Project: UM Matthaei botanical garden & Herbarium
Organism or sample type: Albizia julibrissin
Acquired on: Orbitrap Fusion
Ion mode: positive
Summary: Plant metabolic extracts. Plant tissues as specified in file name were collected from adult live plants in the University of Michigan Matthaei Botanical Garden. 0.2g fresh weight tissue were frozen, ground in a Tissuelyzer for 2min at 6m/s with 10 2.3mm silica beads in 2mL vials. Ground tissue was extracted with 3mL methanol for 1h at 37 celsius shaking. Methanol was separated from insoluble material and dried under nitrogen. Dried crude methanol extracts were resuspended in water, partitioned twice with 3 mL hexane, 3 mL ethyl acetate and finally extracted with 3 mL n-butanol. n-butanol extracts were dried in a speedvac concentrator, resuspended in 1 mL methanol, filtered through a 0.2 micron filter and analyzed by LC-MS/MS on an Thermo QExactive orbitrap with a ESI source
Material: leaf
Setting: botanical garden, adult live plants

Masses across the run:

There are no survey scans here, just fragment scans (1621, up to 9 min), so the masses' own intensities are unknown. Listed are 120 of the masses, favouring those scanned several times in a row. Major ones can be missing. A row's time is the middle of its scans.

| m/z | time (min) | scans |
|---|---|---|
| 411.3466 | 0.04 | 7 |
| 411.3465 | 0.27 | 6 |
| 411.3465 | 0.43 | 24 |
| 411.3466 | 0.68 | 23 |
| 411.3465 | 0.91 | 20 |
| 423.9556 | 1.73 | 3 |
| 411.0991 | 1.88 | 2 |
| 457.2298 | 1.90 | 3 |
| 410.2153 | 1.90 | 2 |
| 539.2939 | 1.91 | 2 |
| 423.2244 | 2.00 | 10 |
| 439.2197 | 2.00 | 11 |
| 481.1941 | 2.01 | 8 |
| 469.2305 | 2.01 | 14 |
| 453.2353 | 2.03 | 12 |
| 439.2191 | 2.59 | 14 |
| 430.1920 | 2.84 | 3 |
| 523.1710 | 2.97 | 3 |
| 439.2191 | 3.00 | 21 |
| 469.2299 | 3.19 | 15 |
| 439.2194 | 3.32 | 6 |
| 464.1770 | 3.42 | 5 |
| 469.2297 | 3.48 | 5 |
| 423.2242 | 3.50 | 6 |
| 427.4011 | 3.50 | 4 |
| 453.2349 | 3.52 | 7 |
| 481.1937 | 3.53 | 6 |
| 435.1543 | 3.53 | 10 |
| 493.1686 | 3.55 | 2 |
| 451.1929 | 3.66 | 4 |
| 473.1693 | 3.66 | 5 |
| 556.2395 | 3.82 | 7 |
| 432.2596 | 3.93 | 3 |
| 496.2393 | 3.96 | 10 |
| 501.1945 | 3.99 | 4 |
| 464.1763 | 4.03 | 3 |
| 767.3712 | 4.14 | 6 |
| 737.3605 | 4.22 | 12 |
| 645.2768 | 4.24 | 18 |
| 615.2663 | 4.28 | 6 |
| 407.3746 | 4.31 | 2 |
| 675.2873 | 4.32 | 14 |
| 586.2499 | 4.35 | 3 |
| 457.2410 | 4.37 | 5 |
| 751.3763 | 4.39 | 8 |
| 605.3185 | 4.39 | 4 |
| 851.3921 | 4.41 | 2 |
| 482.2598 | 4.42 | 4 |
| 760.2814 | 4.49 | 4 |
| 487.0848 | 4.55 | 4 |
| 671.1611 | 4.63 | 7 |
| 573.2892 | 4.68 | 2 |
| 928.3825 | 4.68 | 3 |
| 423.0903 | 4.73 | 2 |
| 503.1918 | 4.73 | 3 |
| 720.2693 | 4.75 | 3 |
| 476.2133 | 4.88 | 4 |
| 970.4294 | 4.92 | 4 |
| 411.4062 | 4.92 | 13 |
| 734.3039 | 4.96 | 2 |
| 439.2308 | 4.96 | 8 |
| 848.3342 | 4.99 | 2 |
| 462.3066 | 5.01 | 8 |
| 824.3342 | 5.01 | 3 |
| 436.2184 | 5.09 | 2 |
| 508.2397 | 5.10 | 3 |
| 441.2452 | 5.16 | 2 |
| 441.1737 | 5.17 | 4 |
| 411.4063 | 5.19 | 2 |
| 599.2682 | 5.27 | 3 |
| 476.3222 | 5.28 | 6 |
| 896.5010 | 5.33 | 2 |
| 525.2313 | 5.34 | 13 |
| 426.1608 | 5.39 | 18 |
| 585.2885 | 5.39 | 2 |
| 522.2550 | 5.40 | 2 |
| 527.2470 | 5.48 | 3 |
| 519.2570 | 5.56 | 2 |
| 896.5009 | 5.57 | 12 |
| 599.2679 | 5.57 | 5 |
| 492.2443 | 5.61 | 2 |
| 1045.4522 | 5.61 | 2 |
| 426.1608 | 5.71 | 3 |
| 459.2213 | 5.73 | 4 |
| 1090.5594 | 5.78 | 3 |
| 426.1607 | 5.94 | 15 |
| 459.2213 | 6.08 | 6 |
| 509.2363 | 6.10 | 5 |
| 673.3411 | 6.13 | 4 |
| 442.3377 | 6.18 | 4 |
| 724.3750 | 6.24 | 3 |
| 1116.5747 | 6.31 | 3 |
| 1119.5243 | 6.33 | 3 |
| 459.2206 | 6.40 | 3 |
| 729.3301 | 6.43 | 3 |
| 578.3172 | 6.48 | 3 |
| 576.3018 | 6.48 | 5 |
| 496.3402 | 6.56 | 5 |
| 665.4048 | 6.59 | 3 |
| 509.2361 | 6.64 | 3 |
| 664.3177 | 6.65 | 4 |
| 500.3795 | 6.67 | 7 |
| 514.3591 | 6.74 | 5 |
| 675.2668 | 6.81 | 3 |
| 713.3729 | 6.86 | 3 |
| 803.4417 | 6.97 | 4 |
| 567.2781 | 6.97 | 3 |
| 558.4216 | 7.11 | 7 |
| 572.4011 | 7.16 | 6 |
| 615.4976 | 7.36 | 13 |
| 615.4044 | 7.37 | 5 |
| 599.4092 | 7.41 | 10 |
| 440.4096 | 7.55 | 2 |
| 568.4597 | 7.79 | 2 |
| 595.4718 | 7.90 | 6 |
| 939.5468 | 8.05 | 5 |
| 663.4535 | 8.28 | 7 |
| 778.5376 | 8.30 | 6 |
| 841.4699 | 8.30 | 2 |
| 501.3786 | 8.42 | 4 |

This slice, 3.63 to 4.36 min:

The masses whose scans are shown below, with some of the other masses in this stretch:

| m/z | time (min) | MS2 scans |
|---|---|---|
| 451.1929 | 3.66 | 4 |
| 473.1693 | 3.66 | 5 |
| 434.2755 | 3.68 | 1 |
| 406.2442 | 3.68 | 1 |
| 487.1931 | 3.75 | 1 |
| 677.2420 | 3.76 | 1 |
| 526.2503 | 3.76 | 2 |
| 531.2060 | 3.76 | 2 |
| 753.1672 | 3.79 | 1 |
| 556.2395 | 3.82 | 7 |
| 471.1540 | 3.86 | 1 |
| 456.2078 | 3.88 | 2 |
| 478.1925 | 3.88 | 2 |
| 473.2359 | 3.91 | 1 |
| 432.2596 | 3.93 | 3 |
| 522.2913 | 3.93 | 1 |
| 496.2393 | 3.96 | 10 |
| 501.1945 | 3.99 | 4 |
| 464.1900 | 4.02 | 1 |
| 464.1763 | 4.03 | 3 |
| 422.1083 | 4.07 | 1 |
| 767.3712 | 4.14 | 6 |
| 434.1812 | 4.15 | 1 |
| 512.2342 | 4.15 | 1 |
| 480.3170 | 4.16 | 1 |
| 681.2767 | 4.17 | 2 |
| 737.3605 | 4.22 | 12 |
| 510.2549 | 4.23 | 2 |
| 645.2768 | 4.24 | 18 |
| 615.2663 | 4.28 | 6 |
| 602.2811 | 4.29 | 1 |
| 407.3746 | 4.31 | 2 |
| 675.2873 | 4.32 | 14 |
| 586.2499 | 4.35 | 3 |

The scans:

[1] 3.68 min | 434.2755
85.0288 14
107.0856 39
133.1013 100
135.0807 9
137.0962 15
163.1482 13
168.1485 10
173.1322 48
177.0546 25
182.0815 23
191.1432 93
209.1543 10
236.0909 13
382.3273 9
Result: Composition C21H40NO8+; not identified further.
Peak formulas, by exact mass: 85.0288 C4H5O2+; 107.0856 C8H11+; 133.1013 C10H13+; 135.0807 C9H11O+; 137.0962 C9H13O+; 163.1482 C12H19+; 173.1322 C13H17+; 177.0546 C10H9O3+; 182.0815 C9H12NO3+; 191.1432 C13H19O+; 209.1543 C13H21O2+

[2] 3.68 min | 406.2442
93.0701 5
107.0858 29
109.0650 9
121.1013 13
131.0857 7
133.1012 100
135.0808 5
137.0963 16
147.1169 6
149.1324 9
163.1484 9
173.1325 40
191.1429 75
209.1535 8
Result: C19H36NO8+; most likely C19H32O8 as [M+NH4]+. No structure assigned. Likely class: Prenol lipids.
Peak formulas, by exact mass: 93.0701 C7H9+; 107.0858 C8H11+; 109.0650 C7H9O+; 121.1013 C9H13+; 131.0857 C10H11+; 133.1012 C10H13+; 135.0808 C9H11O+; 137.0963 C9H13O+; 147.1169 C11H15+; 149.1324 C11H17+; 163.1484 C12H19+; 173.1325 C13H17+; 191.1429 C13H19O+; 209.1535 C13H21O2+

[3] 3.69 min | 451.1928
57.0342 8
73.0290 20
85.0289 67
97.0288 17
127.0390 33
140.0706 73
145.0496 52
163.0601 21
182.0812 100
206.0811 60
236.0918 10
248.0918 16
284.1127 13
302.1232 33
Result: C18H31N2O11+; most likely C18H27NO11 as [M+NH4]+. No structure assigned.
Peak formulas, by exact mass: 57.0342 C3H5O+; 73.0290 C3H5O2+; 85.0289 C4H5O2+; 97.0288 C5H5O2+; 127.0390 C6H7O3+; 140.0706 C7H10NO2+; 145.0496 C6H9O4+; 163.0601 C6H11O5+; 182.0812 C9H12NO3+; 206.0811 C11H12NO3+; 236.0918 C12H14NO4+; 248.0918 C13H14NO4+; 284.1127 C13H18NO6+; 302.1232 C13H20NO7+

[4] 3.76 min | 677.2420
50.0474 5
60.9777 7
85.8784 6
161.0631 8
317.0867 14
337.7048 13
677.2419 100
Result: Best ion formula, uncertain: C31H42NaO15+.

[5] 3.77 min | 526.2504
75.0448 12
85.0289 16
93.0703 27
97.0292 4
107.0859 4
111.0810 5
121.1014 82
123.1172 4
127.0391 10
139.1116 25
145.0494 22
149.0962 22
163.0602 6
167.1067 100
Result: Tentatively CC(=CCOC1OC(CO)C(O)C(O)C1O)CCC=C(C)C(=O)OC1OC(CO)C(O)C(O)C1O or a related isomer (C22H36O13, [M+NH4]+).
Possible structures for C22H36O13 [M+NH4]+ (probability): CC(=CCOC1OC(CO)C(O)C(O)C1O)CCC=C(C)C(=O)OC1OC(CO)C(O)C(O)C1O, p=20%; 6-O-Oleuropeoylsucrose, CC(C)(O)C1CC=C(C(=O)OCC2OC(OC3(CO)OC(CO)C(O)C3O)C(O)C(O)C2O)CC1, p=3%; something else, p=77%
Peak formulas, by exact mass: 75.0448 C3H7O2+; 85.0289 C4H5O2+; 93.0703 C7H9+; 97.0292 C5H5O2+; 107.0859 C8H11+; 111.0810 C7H11O+; 121.1014 C9H13+; 123.1172 C9H15+; 127.0391 C6H7O3+; 139.1116 C9H15O+; 145.0494 C6H9O4+; 149.0962 C10H13O+; 163.0602 C6H11O5+; 167.1067 C10H15O2+

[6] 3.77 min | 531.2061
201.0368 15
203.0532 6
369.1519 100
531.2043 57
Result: Comes out with scan 5, and together they fit one molecule, C22H36O13, as [M+NH4]+ there and [M+Na]+ here. The ion is then C22H36NaO13+.
Peak formulas, by exact mass: 201.0368 C6H10NaO6+; 203.0532 C6H12NaO6+; 369.1519 C16H26NaO8+; 531.2043 C22H36NaO13+ precursor

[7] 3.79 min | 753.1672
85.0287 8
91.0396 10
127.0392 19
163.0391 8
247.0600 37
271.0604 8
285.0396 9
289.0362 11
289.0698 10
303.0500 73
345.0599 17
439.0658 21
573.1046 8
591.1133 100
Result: Composition C36H33O18+; not identified further.
Peak formulas, by exact mass: 85.0287 C4H5O2+; 91.0396 C3H7O3+; 127.0392 C6H7O3+; 163.0391 C9H7O3+; 247.0600 C13H11O5+; 271.0604 C15H11O5+; 285.0396 C15H9O6+; 289.0362 C14H9O7+; 303.0500 C15H11O7+; 345.0599 C17H13O8+; 439.0658 C22H15O10+; 573.1046 C30H21O12+; 591.1133 C30H23O13+

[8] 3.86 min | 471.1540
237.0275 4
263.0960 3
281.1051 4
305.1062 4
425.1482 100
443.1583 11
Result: Best ion formula, uncertain: C19H27N4O8S+. A better scan would help confirm this.
Possible structures for C19H26N4O8S [M+H]+ (probability): NC(CCC(=O)NC(CSC(=O)NCCc1ccc(O)cc1)C(=O)NCC(=O)O)C(=O)O (in silico), p=10%; something else, p=90%
Peak formulas, by exact mass: 281.1051 C11H21O6S+; 425.1482 C18H25N4O6S+; 443.1583 C18H27N4O7S+

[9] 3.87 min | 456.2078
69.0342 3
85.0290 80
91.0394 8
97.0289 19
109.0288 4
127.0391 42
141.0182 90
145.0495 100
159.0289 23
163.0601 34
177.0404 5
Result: C18H34NO12+; most likely C18H30O12 as [M+NH4]+. No structure assigned.
Peak formulas, by exact mass: 85.0290 C4H5O2+; 91.0394 C3H7O3+; 97.0289 C5H5O2+; 127.0391 C6H7O3+; 141.0182 C6H5O4+; 145.0495 C6H9O4+; 159.0289 C6H7O5+; 163.0601 C6H11O5+; 177.0404 C6H9O6+

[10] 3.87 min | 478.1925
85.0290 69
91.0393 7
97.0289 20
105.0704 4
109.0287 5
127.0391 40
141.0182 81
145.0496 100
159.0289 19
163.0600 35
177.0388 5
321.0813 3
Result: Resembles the [M+NH4]+ spectrum of Phenylethyl primeveroside (OC1COC(OCC2OC(OCCc3ccccc3)C(O)C(O)C2O)C(O)C1O, m/z 434.2021); the precursor differs by +CO2. Likely C20H28O12, observed as [M+NH4]+. The link is tentative.
Peak formulas, by exact mass: 85.0290 C4H5O2+; 97.0289 C5H5O2+; 105.0704 C8H9+; 109.0287 C6H5O2+; 127.0391 C6H7O3+; 141.0182 C6H5O4+; 145.0496 C6H9O4+; 159.0289 C6H7O5+; 163.0600 C6H11O5+; 177.0388 C6H9O6+

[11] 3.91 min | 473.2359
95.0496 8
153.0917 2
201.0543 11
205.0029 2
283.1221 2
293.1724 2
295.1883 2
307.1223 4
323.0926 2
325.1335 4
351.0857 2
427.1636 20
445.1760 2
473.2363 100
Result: Composition C21H38NaO10+; not identified further. A better scan would help confirm this.

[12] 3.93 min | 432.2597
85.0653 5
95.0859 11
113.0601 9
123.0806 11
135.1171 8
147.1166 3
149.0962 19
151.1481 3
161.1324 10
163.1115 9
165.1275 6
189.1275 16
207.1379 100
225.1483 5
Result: C21H38NO8+; most likely C21H34O8 as [M+NH4]+. No structure assigned.
Peak formulas, by exact mass: 85.0653 C5H9O+; 95.0859 C7H11+; 113.0601 C6H9O2+; 123.0806 C8H11O+; 135.1171 C10H15+; 149.0962 C10H13O+; 161.1324 C12H17+; 163.1115 C11H15O+; 165.1275 C11H17O+; 189.1275 C13H17O+; 207.1379 C13H19O2+; 225.1483 C13H21O3+

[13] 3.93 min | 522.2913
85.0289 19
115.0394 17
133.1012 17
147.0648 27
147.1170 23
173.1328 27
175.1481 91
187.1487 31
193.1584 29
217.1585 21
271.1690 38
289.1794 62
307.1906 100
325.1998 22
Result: C24H44NO11+; most likely C24H40O11 as [M+NH4]+. No structure assigned.
Peak formulas, by exact mass: 85.0289 C4H5O2+; 115.0394 C5H7O3+; 133.1012 C10H13+; 147.0648 C6H11O4+; 147.1170 C11H15+; 173.1328 C13H17+; 175.1481 C13H19+; 187.1487 C14H19+; 193.1584 C13H21O+; 217.1585 C15H21O+; 271.1690 C18H23O2+

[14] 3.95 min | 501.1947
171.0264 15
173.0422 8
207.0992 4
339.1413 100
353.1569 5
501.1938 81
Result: C21H34NaO12+; most likely C21H34O12 as [M+Na]+. No structure assigned.
Peak formulas, by exact mass: 171.0264 C5H8NaO5+; 173.0422 C5H10NaO5+; 339.1413 C15H24NaO7+; 353.1569 C16H26NaO7+; 501.1938 C21H34NaO12+ precursor

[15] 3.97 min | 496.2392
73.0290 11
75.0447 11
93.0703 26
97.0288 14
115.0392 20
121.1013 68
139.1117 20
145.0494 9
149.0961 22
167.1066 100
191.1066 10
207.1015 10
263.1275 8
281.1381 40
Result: Comes out with scan 14, and the two masses fit one molecule, C21H34O12, as [M+Na]+ there and [M+NH4]+ here. So this ion is probably C21H38NO12+.
Peak formulas, by exact mass: 73.0290 C3H5O2+; 75.0447 C3H7O2+; 93.0703 C7H9+; 97.0288 C5H5O2+; 115.0392 C5H7O3+; 121.1013 C9H13+; 139.1117 C9H15O+; 145.0494 C6H9O4+; 149.0961 C10H13O+; 167.1066 C10H15O2+; 191.1066 C12H15O2+; 207.1015 C12H15O3+; 263.1275 C15H19O4+

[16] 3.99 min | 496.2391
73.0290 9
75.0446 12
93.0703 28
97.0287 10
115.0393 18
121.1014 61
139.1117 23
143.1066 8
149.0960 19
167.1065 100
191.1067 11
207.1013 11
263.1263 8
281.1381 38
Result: Comes out with scan 14, and the two masses fit one molecule, C21H34O12, as [M+Na]+ there and [M+NH4]+ here. The ion is then C21H38NO12+.
Peak formulas, by exact mass: 75.0446 C3H7O2+; 93.0703 C7H9+; 97.0287 C5H5O2+; 121.1014 C9H13+; 139.1117 C9H15O+; 149.0960 C10H13O+; 167.1065 C10H15O2+

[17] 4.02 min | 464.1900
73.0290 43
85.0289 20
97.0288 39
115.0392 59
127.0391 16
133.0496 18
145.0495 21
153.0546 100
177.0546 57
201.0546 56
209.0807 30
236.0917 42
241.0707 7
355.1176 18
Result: Best ion formula, uncertain: C23H30NO9+. A better scan would help confirm this.
Peak formulas, by exact mass: 73.0290 C3H5O2+; 85.0289 C4H5O2+; 97.0288 C5H5O2+; 115.0392 C5H7O3+; 127.0391 C6H7O3+; 133.0496 C5H9O4+; 145.0495 C6H9O4+; 153.0546 C8H9O3+; 177.0546 C10H9O3+; 201.0546 C12H9O3+; 209.0807 C11H13O4+; 236.0917 C12H14NO4+; 241.0707 C11H13O6+; 355.1176 C20H19O6+

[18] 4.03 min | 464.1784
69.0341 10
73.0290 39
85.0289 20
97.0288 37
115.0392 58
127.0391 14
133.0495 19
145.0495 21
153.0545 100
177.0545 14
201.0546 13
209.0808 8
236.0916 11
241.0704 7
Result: Putatively Gaultherin (C19H26O12, [M+NH4]+): COC(=O)c1ccccc1OC1OC(COC2OCC(O)C(O)C2O)C(O)C(O)C1O A positional isomer or stereoisomer could give the same spectrum.
Peak formulas, by exact mass: 69.0341 C4H5O+; 73.0290 C3H5O2+; 85.0289 C4H5O2+; 97.0288 C5H5O2+; 115.0392 C5H7O3+; 127.0391 C6H7O3+; 133.0495 C5H9O4+; 145.0495 C6H9O4+; 153.0545 C8H9O3+; 241.0704 C11H13O6+

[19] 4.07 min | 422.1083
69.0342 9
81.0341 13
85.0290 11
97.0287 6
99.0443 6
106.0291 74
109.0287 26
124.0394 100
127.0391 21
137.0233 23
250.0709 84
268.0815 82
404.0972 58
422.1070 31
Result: Composition C19H20NO10+; not identified further.
Peak formulas, by exact mass: 69.0342 C4H5O+; 81.0341 C5H5O+; 85.0290 C4H5O2+; 97.0287 C5H5O2+; 99.0443 C5H7O2+; 106.0291 C6H4NO+; 109.0287 C6H5O2+; 124.0394 C6H6NO2+; 127.0391 C6H7O3+; 137.0233 C7H5O3+; 250.0709 C12H12NO5+; 268.0815 C12H14NO6+; 404.0972 C19H18NO9+; 422.1070 C19H20NO10+ precursor

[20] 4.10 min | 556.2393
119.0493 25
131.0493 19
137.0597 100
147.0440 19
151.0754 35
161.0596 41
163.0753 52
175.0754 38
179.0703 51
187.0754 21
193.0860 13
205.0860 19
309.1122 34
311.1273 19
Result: Tentatively COc1cc(C(OC2OC(CO)C(O)C(O)C2O)C(CO)Oc2ccc(C=CCO)cc2OC)ccc1O or a related isomer (C26H34O12, [M+NH4]+).
Peak formulas, by exact mass: 119.0493 C8H7O+; 131.0493 C9H7O+; 137.0597 C8H9O2+; 147.0440 C9H7O2+; 151.0754 C9H11O2+; 161.0596 C10H9O2+; 163.0753 C10H11O2+; 175.0754 C11H11O2+; 179.0703 C10H11O3+; 187.0754 C12H11O2+; 193.0860 C11H13O3+; 205.0860 C12H13O3+

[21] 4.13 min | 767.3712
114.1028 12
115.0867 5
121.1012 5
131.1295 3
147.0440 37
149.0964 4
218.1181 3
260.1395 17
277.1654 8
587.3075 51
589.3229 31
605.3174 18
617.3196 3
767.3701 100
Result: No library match. No formula scored well. Precursor loses C6H10O5 to 605.3174, C6H12O6 to 587.3075. By mass alone: 149.0964 C10H13O+, 131.1295 C5H15N4+, 121.1012 C9H13+, 115.0867 C5H11N2O+, 114.1028 C5H12N3+.

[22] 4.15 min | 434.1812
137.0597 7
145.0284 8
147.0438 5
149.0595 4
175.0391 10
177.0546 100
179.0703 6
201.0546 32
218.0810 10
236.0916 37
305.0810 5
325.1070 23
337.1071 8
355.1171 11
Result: Best ion formula, uncertain: C22H28NO8+.
Peak formulas, by exact mass: 137.0597 C8H9O2+; 145.0284 C9H5O2+; 147.0438 C9H7O2+; 149.0595 C9H9O2+; 175.0391 C10H7O3+; 177.0546 C10H9O3+; 179.0703 C10H11O3+; 201.0546 C12H9O3+; 218.0810 C12H12NO3+; 236.0916 C12H14NO4+; 305.0810 C19H13O4+; 325.1070 C19H17O5+; 337.1071 C20H17O5+; 355.1171 C20H19O6+

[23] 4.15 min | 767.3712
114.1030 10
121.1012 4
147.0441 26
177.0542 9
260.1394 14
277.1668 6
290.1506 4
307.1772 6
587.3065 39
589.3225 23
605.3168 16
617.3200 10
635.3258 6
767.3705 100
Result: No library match. No formula scored well. Precursor loses C6H12O6 to 587.3065. By mass alone: 121.1012 C9H13+.

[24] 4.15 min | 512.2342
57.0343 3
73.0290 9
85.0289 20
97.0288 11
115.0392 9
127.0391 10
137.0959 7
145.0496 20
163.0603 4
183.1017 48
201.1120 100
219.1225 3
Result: C21H38NO13+; most likely C21H34O13 as [M+NH4]+. No structure assigned.
Peak formulas, by exact mass: 73.0290 C3H5O2+; 85.0289 C4H5O2+; 97.0288 C5H5O2+; 115.0392 C5H7O3+; 127.0391 C6H7O3+; 137.0959 C9H13O+; 145.0496 C6H9O4+; 163.0603 C6H11O5+; 183.1017 C10H15O3+; 201.1120 C10H17O4+

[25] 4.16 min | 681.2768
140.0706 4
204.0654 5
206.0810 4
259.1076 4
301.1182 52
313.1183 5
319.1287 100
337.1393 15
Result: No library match. Formula candidates: C34H41N4O11+ 0.16.

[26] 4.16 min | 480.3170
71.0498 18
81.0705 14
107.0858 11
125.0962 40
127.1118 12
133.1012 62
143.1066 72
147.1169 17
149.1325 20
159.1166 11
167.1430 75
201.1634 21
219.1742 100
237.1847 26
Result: C23H46NO9+; most likely C23H42O9 as [M+NH4]+. No structure assigned.
Peak formulas, by exact mass: 71.0498 C4H7O+; 81.0705 C6H9+; 107.0858 C8H11+; 125.0962 C8H13O+; 127.1118 C8H15O+; 133.1012 C10H13+; 143.1066 C8H15O2+; 147.1169 C11H15+; 149.1325 C11H17+; 159.1166 C12H15+; 167.1430 C11H19O+; 201.1634 C15H21+; 219.1742 C15H23O+; 237.1847 C15H25O2+

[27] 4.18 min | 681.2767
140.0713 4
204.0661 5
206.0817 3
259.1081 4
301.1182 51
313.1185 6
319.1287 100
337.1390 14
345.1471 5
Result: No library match. Formula candidates: C34H41N4O11+ 0.13.

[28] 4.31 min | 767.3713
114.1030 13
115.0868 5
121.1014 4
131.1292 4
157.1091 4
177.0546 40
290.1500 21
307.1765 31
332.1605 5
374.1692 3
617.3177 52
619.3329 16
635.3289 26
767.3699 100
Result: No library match. No formula scored well. Precursor loses C5H8O4 to 635.3289. By mass alone: 131.1292 C5H15N4+, 121.1014 C9H13+, 115.0868 C5H11N2O+.

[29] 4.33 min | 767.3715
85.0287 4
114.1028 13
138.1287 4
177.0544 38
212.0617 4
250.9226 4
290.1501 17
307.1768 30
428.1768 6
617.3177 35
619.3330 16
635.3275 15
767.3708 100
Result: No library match. No formula scored well. By mass alone: 138.1287 C9H16N+, 114.1028 C5H12N3+, 85.0287 C4H5O2+.

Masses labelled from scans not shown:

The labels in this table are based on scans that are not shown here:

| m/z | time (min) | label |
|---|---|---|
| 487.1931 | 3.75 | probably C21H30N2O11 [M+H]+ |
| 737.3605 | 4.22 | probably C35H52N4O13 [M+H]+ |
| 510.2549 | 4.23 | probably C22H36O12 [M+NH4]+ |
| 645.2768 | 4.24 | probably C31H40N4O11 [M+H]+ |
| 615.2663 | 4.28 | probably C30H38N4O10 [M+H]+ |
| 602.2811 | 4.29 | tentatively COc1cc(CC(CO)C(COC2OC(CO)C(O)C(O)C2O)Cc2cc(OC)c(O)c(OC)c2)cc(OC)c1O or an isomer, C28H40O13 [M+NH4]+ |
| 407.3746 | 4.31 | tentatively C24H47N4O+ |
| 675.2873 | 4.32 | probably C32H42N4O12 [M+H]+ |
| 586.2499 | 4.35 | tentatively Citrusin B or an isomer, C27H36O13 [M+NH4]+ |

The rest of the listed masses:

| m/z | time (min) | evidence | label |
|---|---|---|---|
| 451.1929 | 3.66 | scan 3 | probably C18H27NO11 [M+NH4]+ |
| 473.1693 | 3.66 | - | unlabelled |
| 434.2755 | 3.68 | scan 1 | C21H40NO8+ |
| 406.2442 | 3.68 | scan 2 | probably C19H32O8 [M+NH4]+ |
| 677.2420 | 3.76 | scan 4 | tentatively C31H42NaO15+ |
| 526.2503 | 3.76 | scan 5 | tentatively CC(=CCOC1OC(CO)C(O)C(O)C1O)CCC=C(C)C(=O)OC1OC(CO)C(O)C(O)C1O or an isomer, C22H36O13 [M+NH4]+ |
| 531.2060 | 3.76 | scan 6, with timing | probably [M+Na]+ of the molecule that gives 526.2503 (C22H36O13) |
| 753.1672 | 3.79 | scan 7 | C36H33O18+ |
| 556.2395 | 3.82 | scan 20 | tentatively COc1cc(C(OC2OC(CO)C(O)C(O)C2O)C(CO)Oc2ccc(C=CCO)cc2OC)ccc1O or an isomer, C26H34O12 [M+NH4]+ |
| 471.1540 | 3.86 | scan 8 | tentatively C19H27N4O8S+ |
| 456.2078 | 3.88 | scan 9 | probably C18H30O12 [M+NH4]+ |
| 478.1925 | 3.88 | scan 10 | probably C20H28O12 [M+NH4]+ |
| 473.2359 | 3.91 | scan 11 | probably C21H38NaO10+ |
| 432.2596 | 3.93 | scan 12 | probably C21H34O8 [M+NH4]+ |
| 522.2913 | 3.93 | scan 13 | probably C24H40O11 [M+NH4]+ |
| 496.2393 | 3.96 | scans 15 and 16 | probably C21H34O12 [M+NH4]+ |
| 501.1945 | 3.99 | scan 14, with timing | probably [M+Na]+ of the molecule that gives 496.2393 (C21H34O12) |
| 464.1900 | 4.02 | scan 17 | tentatively C23H30NO9+ |
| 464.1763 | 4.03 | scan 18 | putatively Gaultherin or an isomer, C19H26O12 [M+NH4]+ |
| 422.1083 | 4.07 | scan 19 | C19H20NO10+ |
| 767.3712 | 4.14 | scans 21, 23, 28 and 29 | unlabelled |
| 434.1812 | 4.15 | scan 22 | tentatively C22H28NO8+ |
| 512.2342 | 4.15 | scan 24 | probably C21H34O13 [M+NH4]+ |
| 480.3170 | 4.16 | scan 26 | probably C23H42O9 [M+NH4]+ |
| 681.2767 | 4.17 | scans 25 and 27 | unlabelled |

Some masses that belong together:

- At 3.76 min, 2 masses probably come from one molecule, tentatively CC(=CCOC1OC(CO)C(O)C(O)C1O)CCC=C(C)C(=O)OC1OC(CO)C(O)C(O)C1O or an isomer (C22H36O13): 526.2503 [M+NH4]+ and 531.2060 [M+Na]+.
- At 3.96 min, 2 masses probably come from one molecule, C21H34O12: 496.2393 [M+NH4]+ and 501.1945 [M+Na]+.